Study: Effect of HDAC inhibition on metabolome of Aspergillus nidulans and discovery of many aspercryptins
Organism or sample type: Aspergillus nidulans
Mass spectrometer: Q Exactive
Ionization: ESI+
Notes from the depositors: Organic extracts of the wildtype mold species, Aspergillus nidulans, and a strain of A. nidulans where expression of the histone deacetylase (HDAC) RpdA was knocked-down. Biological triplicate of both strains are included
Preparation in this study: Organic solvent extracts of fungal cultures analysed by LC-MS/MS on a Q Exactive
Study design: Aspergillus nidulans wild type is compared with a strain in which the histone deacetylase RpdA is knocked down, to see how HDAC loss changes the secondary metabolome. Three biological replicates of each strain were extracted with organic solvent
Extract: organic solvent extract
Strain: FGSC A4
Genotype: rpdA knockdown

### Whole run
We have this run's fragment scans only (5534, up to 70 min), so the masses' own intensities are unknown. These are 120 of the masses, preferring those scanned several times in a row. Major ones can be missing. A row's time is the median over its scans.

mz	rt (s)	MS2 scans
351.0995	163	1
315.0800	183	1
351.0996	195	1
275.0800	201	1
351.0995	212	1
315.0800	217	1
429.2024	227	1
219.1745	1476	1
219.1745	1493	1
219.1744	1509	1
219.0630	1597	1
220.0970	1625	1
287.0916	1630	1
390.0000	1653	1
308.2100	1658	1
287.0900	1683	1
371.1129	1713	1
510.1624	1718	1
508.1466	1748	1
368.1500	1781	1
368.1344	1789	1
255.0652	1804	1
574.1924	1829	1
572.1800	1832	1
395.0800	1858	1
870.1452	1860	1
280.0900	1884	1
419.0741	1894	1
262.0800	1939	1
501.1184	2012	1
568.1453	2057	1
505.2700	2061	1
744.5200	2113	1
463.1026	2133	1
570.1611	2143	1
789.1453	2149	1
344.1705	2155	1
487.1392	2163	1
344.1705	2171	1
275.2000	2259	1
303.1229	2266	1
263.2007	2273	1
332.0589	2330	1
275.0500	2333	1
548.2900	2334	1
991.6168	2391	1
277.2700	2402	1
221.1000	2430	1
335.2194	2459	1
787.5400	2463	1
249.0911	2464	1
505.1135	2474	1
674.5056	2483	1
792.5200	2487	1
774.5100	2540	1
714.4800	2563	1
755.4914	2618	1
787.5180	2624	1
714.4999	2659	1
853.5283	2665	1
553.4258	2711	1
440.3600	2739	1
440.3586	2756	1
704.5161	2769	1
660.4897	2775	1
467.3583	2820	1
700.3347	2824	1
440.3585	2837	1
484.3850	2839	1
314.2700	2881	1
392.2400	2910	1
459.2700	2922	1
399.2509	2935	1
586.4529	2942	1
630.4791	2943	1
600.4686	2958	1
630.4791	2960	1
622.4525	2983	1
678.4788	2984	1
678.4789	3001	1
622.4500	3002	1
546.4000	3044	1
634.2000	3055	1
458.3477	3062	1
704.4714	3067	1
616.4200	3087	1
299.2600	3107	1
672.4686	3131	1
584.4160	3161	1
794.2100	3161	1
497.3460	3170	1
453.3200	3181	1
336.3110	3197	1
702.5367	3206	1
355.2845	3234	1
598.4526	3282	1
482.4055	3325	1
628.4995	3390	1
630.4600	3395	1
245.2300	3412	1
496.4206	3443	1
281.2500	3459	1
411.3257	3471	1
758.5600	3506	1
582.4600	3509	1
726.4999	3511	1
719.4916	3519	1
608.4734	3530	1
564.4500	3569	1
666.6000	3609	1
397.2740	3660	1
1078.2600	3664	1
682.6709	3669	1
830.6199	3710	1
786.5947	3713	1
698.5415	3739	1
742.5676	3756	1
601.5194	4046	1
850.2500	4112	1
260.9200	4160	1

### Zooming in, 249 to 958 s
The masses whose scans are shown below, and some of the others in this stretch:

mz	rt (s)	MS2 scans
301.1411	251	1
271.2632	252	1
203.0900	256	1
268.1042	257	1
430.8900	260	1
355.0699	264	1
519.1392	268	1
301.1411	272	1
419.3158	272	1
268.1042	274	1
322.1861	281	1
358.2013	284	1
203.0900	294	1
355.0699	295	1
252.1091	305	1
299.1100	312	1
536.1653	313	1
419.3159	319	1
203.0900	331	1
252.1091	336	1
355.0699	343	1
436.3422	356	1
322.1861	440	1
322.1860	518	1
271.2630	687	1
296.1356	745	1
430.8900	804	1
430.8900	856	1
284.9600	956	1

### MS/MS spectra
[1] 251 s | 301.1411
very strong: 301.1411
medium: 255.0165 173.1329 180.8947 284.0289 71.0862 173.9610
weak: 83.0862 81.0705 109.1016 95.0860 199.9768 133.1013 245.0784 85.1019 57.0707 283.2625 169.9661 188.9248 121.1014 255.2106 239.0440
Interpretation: Precursor loses C4H8 to 245.0784. Peaks explained: 173.1329 C13H17+, 83.0862 C6H11+, 81.0705 C6H9+, 71.0862 C5H11+. Best ion formula, uncertain: C16H22NaO4+. (p = 0.63)

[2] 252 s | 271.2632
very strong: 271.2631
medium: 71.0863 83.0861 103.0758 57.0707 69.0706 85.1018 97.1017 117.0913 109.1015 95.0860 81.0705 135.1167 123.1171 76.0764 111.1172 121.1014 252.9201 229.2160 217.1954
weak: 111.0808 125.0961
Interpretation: Assigned ions: 83.0861 C6H11+, 71.0863 C5H11+. Ion C17H35O2+, likely [M+H]+ of C17H34O2; structure open. (p = 0.94).
Possible structures for C17H34O2 [M+H]+ (probability): Methyl hexadecanoate, CCCCCCCCCCCCCCCC(=O)OC (0.18); not listed (0.82)

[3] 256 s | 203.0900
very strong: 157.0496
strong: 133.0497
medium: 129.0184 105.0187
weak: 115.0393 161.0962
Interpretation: Precursor loses C2H6O to 157.0496. Small ions: 105.0187 C3H5O4+. Formula: undetermined. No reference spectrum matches.

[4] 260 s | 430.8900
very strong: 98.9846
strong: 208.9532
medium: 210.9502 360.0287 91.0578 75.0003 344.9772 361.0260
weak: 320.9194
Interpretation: Reads as inorganic or metal-containing ion. (p = 0.80)

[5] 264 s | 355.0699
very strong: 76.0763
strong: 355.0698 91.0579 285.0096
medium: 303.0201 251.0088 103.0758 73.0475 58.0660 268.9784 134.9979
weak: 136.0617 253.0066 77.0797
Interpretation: Small ions: 103.0758 C5H11O2+, 76.0763 C3H10NO+, 58.0660 C3H8N+. Formula: undetermined. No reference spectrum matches.

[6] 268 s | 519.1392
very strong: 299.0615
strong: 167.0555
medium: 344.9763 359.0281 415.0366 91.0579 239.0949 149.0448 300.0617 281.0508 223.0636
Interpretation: Reads as siloxane background ion. (p = 0.95)

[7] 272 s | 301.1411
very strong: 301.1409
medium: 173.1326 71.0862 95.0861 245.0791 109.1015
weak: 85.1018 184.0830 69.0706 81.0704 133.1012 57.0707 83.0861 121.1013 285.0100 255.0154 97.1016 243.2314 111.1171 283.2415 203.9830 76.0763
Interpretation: Precursor loses C4H8 to 245.0791. Assigned ions: 173.1326 C13H17+, 95.0861 C7H11+, 71.0862 C5H11+. Ion C16H22NaO4+, likely [M+Na]+ of C16H22O4; structure open. (p = 0.80)

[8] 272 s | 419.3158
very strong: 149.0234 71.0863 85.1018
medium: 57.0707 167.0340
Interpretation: Assigned ions: 149.0234 C8H5O3+, 85.1018 C6H13+, 71.0863 C5H11+. The ion is C26H43O4+. (p = 1.00)

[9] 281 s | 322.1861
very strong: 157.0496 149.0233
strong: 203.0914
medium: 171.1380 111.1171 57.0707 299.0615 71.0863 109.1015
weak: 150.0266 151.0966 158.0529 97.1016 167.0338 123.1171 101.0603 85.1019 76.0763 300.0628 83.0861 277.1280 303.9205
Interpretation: Assigned product ions: 203.0914 C9H15O5+, 157.0496 C7H9O4+, 149.0233 C8H5O3+. Ion C14H28NO7+, likely [M+NH4]+ of C14H24O7; structure open. (p = 0.89).
Possible structures for C14H24O7 [M+NH4]+ (probability): CCCCOC(=O)CC(O)(CC(=O)OCC)C(=O)OCC (0.14); triethyl 2-ethoxypropane-1,2,3-tricarboxylate, CCOC(=O)CC(CC(=O)OCC)(OCC)C(=O)OCC (0.07); diethyl 2-(diethoxymethyl)-3-formylbutanedioate, CCOC(=O)C(C=O)C(C(=O)OCC)C(OCC)OCC (0.05); not listed (0.74)

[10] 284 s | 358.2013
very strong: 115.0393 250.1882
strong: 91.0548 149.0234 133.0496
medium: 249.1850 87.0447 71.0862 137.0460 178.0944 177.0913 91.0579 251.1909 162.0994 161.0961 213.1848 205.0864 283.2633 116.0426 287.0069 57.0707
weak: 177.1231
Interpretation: Assigned ions: 249.1850 C16H25O2+, 149.0234 C8H5O3+, 133.0496 C5H9O4+, 115.0393 C5H7O3+, 91.0548 C7H7+, 87.0447 C4H7O2+. Ion C21H28NO4+, likely [M+NH4]+ of C21H24O4; structure open. (p = 0.86)

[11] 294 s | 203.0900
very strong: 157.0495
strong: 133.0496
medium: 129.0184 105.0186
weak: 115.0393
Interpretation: Precursor loses C2H6O to 157.0495. Small ions: 105.0186 C3H5O4+. Formula: undetermined. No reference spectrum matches.

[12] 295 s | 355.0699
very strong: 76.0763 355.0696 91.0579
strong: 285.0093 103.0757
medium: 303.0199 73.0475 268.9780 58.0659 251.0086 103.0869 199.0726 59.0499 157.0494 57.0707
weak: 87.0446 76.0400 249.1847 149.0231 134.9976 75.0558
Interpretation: Small ions: 103.0869 C4H11N2O+, 103.0757 C5H11O2+, 76.0763 C3H10NO+, 59.0499 C3H7O+, 58.0659 C3H8N+. Formula: undetermined. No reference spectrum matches.

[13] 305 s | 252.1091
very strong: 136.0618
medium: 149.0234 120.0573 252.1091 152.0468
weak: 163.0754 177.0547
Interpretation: Assigned product ions: 152.0468 C6H6N3O2+, 136.0618 C5H6N5+. Ion C10H14N5O3+, likely [M+H]+ of C10H13N5O3; structure open. (p = 0.98).
Possible structures for C10H13N5O3 [M+H]+ (probability): Deoxyadenosine, Nc1ncnc2c1ncn2C1CC(O)C(CO)O1 (0.19); cordycepin, Nc1ncnc2c1ncn2C1OC(CO)CC1O (0.12); 5'-deoxyadenosine, CC1OC(n2cnc3c(N)ncnc32)C(O)C1O (0.06); not listed (0.63)

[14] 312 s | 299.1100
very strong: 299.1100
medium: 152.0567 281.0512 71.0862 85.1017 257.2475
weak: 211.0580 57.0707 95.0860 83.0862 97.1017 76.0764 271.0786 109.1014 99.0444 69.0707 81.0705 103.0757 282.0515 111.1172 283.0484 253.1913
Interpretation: Precursor loses C2H4 to 271.0786. Assigned ions: 211.0580 C8H12NaO5+, 95.0860 C7H11+, 85.1017 C6H13+, 83.0862 C6H11+, 71.0862 C5H11+, 57.0707 C4H9+. The ion is C12H20NaO7+. (p = 0.90)

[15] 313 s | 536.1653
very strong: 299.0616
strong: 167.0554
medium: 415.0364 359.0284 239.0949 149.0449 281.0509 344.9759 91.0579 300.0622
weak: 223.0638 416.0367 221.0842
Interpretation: Reads as siloxane background ion. (p = 0.95)

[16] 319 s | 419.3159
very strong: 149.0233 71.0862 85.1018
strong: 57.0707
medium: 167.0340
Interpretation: Assigned product ions: 149.0233 C8H5O3+, 85.1018 C6H13+, 71.0862 C5H11+, 57.0707 C4H9+. Ion C26H43O4+, likely [M+H]+ of C26H42O4; structure open. (p = 0.99)

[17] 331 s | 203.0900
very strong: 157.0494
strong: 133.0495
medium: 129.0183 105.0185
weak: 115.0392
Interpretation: Precursor loses C2H6O to 157.0494. Small ions: 105.0185 C3H5O4+. Formula: undetermined. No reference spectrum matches.

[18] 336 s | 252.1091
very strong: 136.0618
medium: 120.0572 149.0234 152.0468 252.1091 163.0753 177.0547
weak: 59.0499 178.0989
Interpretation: Fragment formulas: 152.0468 C6H6N3O2+, 136.0618 C5H6N5+, 59.0499 C3H7O+. Ion C10H14N5O3+, likely [M+H]+ of C10H13N5O3; structure open. (p = 0.98).
Possible structures for C10H13N5O3 [M+H]+ (probability): Deoxyadenosine, Nc1ncnc2c1ncn2C1CC(O)C(CO)O1 (0.19); cordycepin, Nc1ncnc2c1ncn2C1OC(CO)CC1O (0.12); 5'-deoxyadenosine, CC1OC(n2cnc3c(N)ncnc32)C(O)C1O (0.06); not listed (0.63)

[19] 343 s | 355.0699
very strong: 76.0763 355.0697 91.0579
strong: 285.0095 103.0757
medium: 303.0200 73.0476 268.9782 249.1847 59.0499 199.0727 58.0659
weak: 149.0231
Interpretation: Small ions: 103.0757 C5H11O2+, 76.0763 C3H10NO+, 59.0499 C3H7O+, 58.0659 C3H8N+. Formula: undetermined. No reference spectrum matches.

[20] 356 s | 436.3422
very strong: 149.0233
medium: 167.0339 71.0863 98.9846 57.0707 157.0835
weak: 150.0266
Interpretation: Fragments: 167.0339 C8H7O4+, 149.0233 C8H5O3+, 71.0863 C5H11+, 57.0707 C4H9+. Ion C26H46NO4+, likely [M+NH4]+ of C26H42O4; structure open. (p = 0.91).
Possible structures for C26H42O4 [M+NH4]+ (probability): Dinonyl phthalate, CCCCCCCCCOC(=O)c1ccccc1C(=O)OCCCCCCCCC (0.11); Octyl decyl phthalate, CCCCCCCCCCOC(=O)c1ccccc1C(=O)OCCCCCCCC (0.05); 1-O-heptyl 2-O-undecyl benzene-1,2-dicarboxylate, CCCCCCCCCCCOC(=O)c1ccccc1C(=O)OCCCCCCC (0.04); bis(2-ethylheptyl) benzene-1,2-dicarboxylate, CCCCCC(CC)COC(=O)c1ccccc1C(=O)OCC(CC)CCCCC (0.03); not listed (0.77)

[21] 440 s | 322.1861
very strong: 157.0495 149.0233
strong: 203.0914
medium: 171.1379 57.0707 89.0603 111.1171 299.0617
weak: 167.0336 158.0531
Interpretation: Assigned ions: 203.0914 C9H15O5+, 157.0495 C7H9O4+, 149.0233 C8H5O3+. Ion C14H28NO7+, likely [M+NH4]+ of C14H24O7; structure open. (p = 0.90).
Possible structures for C14H24O7 [M+NH4]+ (probability): CCCCOC(=O)CC(O)(CC(=O)OCC)C(=O)OCC (0.14); triethyl 2-ethoxypropane-1,2,3-tricarboxylate, CCOC(=O)CC(CC(=O)OCC)(OCC)C(=O)OCC (0.07); diethyl 2-(diethoxymethyl)-3-formylbutanedioate, CCOC(=O)C(C=O)C(C(=O)OCC)C(OCC)OCC (0.05); not listed (0.74)

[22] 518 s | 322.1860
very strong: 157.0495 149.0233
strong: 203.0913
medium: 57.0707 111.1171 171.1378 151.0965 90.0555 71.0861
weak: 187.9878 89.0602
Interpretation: Assigned ions: 203.0913 C9H15O5+, 157.0495 C7H9O4+, 149.0233 C8H5O3+, 57.0707 C4H9+. Ion C14H28NO7+, likely [M+NH4]+ of C14H24O7; structure open. (p = 0.90).
Possible structures for C14H24O7 [M+NH4]+ (probability): CCCCOC(=O)CC(O)(CC(=O)OCC)C(=O)OCC (0.14); triethyl 2-ethoxypropane-1,2,3-tricarboxylate, CCOC(=O)CC(CC(=O)OCC)(OCC)C(=O)OCC (0.07); diethyl 2-(diethoxymethyl)-3-formylbutanedioate, CCOC(=O)C(C=O)C(C(=O)OCC)C(OCC)OCC (0.05); not listed (0.74)

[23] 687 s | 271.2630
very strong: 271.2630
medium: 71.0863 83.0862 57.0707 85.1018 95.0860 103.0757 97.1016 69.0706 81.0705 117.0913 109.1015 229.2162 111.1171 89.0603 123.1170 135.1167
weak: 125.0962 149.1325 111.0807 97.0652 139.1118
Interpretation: Fragments: 85.1018 C6H13+, 83.0862 C6H11+, 71.0863 C5H11+, 57.0707 C4H9+. Ion C17H35O2+, likely [M+H]+ of C17H34O2; structure open. (p = 0.95).
Possible structures for C17H34O2 [M+H]+ (probability): Methyl hexadecanoate, CCCCCCCCCCCCCCCC(=O)OC (0.18); not listed (0.82)

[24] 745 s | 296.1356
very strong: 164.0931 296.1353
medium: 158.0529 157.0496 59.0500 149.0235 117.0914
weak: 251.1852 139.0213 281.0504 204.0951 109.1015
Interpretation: Peaks explained: 157.0496 C7H9O4+, 149.0235 C8H5O3+, 117.0914 C6H13O2+, 59.0500 C3H7O+. Ion C12H18N5O4+, likely [M+H]+ of C12H17N5O4; structure open. (p = 0.97)

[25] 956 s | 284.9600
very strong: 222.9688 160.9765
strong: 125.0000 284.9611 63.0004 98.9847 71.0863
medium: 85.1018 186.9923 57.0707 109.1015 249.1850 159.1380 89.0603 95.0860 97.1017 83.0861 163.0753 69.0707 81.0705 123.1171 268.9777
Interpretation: Peaks explained: 85.1018 C6H13+, 71.0863 C5H11+, 57.0707 C4H9+. Ion C6H13Cl3O4P+, likely [M+H]+ of C6H12Cl3O4P; structure open. (p = 0.99).
Possible structures for C6H12Cl3O4P [M+H]+ (probability): Tris(2-chloroethyl) phosphate, O=P(OCCCl)(OCCCl)OCCCl (0.24); not listed (0.76)

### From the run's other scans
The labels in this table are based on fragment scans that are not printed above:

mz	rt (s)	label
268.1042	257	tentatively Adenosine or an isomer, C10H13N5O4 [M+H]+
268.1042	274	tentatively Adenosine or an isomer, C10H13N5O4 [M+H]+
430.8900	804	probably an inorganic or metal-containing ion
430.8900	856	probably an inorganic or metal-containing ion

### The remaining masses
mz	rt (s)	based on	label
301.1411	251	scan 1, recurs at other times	tentatively C16H22NaO4+ (perhaps background, or a peak's tail)
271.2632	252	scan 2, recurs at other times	probably C17H34O2 [M+H]+ (perhaps background, or a peak's tail)
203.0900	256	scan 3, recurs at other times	not assigned (perhaps background, or a peak's tail)
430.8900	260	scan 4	probably an inorganic or metal-containing ion
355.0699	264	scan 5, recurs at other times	not assigned (perhaps background, or a peak's tail)
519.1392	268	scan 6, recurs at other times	probably a siloxane background ion (perhaps background, or a peak's tail)
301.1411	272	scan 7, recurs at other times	probably C16H22O4 [M+Na]+ (perhaps background, or a peak's tail)
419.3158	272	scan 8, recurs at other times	C26H43O4+ (perhaps background, or a peak's tail)
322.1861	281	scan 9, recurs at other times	probably C14H24O7 [M+NH4]+ (perhaps background, or a peak's tail)
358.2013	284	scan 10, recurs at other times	probably C21H24O4 [M+NH4]+ (perhaps background, or a peak's tail)
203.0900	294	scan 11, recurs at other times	not assigned (perhaps background, or a peak's tail)
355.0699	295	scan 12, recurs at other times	not assigned (perhaps background, or a peak's tail)
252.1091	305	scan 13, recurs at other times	probably C10H13N5O3 [M+H]+ (perhaps background, or a peak's tail)
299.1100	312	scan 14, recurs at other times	C12H20NaO7+ (perhaps background, or a peak's tail)
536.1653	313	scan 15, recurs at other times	probably a siloxane background ion (perhaps background, or a peak's tail)
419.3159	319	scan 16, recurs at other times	probably C26H42O4 [M+H]+ (perhaps background, or a peak's tail)
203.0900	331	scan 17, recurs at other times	not assigned (perhaps background, or a peak's tail)
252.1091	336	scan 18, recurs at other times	probably C10H13N5O3 [M+H]+ (perhaps background, or a peak's tail)
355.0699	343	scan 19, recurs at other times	not assigned (perhaps background, or a peak's tail)
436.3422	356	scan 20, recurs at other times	probably C26H42O4 [M+NH4]+ (perhaps background, or a peak's tail)
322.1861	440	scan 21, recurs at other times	probably C14H24O7 [M+NH4]+ (perhaps background, or a peak's tail)
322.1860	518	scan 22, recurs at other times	probably C14H24O7 [M+NH4]+ (perhaps background, or a peak's tail)
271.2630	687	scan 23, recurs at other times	probably C17H34O2 [M+H]+ (perhaps background, or a peak's tail)
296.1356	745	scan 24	probably C12H17N5O4 [M+H]+
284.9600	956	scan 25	probably C6H12Cl3O4P [M+H]+